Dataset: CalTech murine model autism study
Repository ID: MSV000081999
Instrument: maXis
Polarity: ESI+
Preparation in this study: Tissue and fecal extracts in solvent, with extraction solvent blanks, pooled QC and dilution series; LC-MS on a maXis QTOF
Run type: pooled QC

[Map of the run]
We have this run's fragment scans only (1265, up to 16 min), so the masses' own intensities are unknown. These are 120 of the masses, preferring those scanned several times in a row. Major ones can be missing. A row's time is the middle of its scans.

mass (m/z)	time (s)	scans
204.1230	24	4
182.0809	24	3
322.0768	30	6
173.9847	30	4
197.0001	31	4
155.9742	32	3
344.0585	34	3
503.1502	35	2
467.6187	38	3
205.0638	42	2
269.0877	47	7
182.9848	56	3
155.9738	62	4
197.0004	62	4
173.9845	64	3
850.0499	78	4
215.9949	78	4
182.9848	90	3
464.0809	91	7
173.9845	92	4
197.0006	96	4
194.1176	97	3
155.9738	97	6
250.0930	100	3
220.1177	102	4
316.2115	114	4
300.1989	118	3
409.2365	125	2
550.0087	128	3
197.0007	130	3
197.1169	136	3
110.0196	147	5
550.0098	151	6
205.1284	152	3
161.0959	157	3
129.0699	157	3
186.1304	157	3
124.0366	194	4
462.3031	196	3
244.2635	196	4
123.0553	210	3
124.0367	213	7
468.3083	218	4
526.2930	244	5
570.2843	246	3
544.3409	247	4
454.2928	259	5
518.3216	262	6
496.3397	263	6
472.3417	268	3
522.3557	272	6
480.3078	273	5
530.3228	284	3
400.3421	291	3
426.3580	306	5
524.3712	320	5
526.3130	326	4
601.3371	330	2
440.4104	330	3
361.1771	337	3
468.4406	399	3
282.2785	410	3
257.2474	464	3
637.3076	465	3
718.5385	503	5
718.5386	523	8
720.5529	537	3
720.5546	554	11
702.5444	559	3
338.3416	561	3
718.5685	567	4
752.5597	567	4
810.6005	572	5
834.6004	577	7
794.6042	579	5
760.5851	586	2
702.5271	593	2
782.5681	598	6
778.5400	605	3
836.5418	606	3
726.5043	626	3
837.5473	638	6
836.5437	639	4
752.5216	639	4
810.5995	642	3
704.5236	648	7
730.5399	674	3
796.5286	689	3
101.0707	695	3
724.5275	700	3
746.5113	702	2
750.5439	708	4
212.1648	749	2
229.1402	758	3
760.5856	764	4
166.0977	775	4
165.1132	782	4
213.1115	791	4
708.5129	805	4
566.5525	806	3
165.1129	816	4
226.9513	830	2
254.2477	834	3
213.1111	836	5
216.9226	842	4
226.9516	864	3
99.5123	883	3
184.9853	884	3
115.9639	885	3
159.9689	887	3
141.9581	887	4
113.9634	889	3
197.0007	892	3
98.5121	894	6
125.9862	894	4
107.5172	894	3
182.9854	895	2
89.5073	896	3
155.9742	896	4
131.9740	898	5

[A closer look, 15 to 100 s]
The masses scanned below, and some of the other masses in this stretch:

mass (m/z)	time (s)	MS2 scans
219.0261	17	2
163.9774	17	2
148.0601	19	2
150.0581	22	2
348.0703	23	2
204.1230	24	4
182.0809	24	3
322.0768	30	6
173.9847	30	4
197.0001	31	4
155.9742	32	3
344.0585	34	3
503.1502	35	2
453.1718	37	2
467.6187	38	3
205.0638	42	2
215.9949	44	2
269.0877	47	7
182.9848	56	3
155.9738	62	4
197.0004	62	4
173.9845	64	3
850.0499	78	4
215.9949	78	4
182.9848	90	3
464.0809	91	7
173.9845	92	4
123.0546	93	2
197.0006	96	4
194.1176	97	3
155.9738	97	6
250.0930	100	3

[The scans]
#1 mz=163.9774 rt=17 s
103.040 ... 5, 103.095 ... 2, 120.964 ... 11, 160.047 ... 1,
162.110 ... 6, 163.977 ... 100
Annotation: Ion formula probably C4H4Cl2N3+.

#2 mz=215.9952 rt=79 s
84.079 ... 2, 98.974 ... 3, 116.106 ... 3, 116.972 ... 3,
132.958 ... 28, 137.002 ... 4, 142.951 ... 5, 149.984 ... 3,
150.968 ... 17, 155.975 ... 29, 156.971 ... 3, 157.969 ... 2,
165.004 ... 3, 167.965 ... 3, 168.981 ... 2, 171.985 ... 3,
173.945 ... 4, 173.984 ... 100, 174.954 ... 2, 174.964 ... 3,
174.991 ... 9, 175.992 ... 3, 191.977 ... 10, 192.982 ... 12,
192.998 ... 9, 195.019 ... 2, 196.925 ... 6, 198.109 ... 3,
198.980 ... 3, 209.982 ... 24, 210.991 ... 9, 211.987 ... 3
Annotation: Reads as inorganic or metal-containing ion.

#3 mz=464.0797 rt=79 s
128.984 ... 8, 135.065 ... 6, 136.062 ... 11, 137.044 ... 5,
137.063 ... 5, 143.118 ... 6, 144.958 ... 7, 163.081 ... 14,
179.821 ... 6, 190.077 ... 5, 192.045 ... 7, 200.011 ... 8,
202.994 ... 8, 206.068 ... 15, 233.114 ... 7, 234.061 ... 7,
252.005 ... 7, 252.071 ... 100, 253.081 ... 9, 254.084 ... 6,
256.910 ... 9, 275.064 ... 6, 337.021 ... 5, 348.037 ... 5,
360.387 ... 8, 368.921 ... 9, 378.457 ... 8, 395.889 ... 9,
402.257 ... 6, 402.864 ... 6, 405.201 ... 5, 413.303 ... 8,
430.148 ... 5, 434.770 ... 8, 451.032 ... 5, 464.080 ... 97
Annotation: [M+H]+ of C14H18N5O11P, probably N(6)-(1,2-dicarboxyethyl)-AMP, O=C(O)CC(Nc1ncnc2c1ncn2C1OC(COP(=O)(O)O)C(O)C1O)C(=O)O.
Fragment ions:
135.065: C5H11O4+
136.062: C5H6N5+ protonated adenine
137.044: C4H9O5+
143.118: C7H15N2O+
202.994: C5H3N2O7+
337.021: C13H10N2O7P+
464.080: C14H19N5O11P+ precursor
Structure candidates for C14H18N5O11P [M+H]+, most likely first:
0.75 N(6)-(1,2-dicarboxyethyl)-AMP, O=C(O)CC(Nc1ncnc2c1ncn2C1OC(COP(=O)(O)O)C(O)C1O)C(=O)O
0.05 O=C(O)CCC(=O)Nc1nc2c(ncn2C2OC(COP(=O)(O)O)C(O)C2O)c(=O)[nH]1
0.20 none of these

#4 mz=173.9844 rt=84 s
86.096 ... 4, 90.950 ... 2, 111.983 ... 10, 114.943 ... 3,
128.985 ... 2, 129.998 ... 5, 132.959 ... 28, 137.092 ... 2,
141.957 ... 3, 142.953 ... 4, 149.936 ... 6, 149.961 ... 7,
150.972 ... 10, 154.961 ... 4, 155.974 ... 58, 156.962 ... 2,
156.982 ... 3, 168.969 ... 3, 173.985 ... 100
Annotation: Reads as inorganic or metal-containing ion.

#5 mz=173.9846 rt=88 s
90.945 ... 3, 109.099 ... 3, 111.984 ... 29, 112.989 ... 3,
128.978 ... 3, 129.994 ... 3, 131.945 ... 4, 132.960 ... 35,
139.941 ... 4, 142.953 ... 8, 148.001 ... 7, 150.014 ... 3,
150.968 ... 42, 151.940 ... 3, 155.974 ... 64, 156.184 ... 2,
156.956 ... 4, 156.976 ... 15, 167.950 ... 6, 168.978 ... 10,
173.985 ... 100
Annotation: Reads as inorganic or metal-containing ion.

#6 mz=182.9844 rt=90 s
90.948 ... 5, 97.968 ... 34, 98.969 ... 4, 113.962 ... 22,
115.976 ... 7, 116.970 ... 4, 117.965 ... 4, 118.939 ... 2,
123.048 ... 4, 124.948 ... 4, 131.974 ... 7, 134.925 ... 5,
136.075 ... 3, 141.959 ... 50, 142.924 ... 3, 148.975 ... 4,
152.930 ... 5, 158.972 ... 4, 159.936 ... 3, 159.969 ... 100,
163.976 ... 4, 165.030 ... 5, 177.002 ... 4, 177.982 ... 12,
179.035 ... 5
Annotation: Reads as inorganic or metal-containing ion.

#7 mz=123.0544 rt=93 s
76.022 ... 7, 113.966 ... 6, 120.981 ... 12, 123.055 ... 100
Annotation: Ion formula probably C6H7N2O+. This scan alone may not settle the call.

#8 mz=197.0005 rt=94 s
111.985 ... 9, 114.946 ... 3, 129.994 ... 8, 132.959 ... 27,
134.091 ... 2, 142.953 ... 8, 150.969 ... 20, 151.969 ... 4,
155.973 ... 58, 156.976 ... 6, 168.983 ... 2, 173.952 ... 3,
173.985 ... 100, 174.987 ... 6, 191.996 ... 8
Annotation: Reads as inorganic or metal-containing ion.

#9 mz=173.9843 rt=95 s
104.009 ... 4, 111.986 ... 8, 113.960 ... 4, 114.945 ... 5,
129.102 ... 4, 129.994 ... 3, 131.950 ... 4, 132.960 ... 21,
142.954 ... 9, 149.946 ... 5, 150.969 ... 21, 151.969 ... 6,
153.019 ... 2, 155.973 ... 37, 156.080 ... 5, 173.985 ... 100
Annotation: Reads as inorganic or metal-containing ion.

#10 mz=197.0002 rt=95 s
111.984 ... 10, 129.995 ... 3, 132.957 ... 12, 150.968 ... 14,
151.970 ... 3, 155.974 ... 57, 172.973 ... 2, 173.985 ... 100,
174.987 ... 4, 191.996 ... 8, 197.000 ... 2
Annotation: Reads as inorganic or metal-containing ion.

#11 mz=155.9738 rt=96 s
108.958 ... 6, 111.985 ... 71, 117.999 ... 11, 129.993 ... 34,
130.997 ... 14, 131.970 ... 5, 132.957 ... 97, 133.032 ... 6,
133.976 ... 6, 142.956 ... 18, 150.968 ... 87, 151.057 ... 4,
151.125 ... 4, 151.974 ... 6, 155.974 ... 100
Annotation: Reads as inorganic or metal-containing ion.

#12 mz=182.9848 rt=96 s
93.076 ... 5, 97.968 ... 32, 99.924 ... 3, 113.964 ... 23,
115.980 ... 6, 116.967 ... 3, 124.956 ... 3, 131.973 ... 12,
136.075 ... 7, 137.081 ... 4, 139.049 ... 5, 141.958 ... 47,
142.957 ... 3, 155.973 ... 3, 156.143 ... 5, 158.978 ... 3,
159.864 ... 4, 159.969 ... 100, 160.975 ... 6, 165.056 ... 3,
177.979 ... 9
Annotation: Reads as inorganic or metal-containing ion.

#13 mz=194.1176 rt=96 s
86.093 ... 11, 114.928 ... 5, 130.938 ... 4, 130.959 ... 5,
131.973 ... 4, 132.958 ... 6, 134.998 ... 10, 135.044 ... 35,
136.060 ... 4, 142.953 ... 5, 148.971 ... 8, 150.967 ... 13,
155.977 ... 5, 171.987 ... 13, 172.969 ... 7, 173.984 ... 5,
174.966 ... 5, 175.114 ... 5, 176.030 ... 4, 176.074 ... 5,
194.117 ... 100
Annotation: Ion formula probably C11H16NO2+.

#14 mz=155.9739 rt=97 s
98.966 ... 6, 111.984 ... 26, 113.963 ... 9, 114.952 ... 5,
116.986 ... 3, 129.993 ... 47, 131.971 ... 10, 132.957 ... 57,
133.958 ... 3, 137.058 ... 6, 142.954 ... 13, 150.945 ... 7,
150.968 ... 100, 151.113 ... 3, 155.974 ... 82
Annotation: Reads as inorganic or metal-containing ion.

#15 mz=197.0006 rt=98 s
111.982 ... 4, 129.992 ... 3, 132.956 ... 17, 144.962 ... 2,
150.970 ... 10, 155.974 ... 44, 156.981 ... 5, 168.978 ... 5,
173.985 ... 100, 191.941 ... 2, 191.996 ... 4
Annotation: Reads as inorganic or metal-containing ion.

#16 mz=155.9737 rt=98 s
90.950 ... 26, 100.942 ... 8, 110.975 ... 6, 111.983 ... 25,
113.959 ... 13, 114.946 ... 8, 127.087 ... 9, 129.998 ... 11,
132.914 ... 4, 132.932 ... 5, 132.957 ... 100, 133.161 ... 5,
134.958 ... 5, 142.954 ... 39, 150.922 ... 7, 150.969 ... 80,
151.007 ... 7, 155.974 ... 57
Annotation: Reads as inorganic or metal-containing ion.

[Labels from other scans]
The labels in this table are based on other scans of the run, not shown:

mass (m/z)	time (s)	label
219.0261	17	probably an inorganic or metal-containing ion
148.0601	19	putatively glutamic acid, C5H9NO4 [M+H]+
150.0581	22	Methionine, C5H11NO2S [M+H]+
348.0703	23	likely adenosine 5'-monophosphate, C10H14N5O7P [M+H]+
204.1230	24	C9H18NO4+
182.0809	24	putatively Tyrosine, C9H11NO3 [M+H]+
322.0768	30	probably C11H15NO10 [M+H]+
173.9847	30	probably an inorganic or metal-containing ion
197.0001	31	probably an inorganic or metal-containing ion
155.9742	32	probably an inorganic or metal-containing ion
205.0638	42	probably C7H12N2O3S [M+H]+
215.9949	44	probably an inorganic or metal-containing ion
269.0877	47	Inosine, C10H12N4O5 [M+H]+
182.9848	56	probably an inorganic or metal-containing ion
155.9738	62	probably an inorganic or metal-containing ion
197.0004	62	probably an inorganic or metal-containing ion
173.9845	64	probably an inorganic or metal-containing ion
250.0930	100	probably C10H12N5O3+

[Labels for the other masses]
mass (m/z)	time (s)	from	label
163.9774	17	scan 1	tentatively C4H4Cl2N3+
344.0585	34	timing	probably [M+Na]+ of the molecule that gives 322.0768 (C11H15NO10)
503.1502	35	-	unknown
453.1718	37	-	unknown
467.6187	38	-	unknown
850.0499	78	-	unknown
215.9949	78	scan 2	probably an inorganic or metal-containing ion
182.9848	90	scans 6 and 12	probably an inorganic or metal-containing ion
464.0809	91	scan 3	likely N(6)-(1,2-dicarboxyethyl)-AMP, C14H18N5O11P [M+H]+
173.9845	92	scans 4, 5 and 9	probably an inorganic or metal-containing ion
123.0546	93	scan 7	tentatively C6H7N2O+
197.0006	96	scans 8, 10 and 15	probably an inorganic or metal-containing ion
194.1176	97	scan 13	tentatively C11H16NO2+
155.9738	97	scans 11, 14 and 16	probably an inorganic or metal-containing ion

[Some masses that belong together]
- At 30 s, 2 masses probably come from one molecule, C11H15NO10: 322.0768 [M+H]+ and 344.0585 [M+Na]+.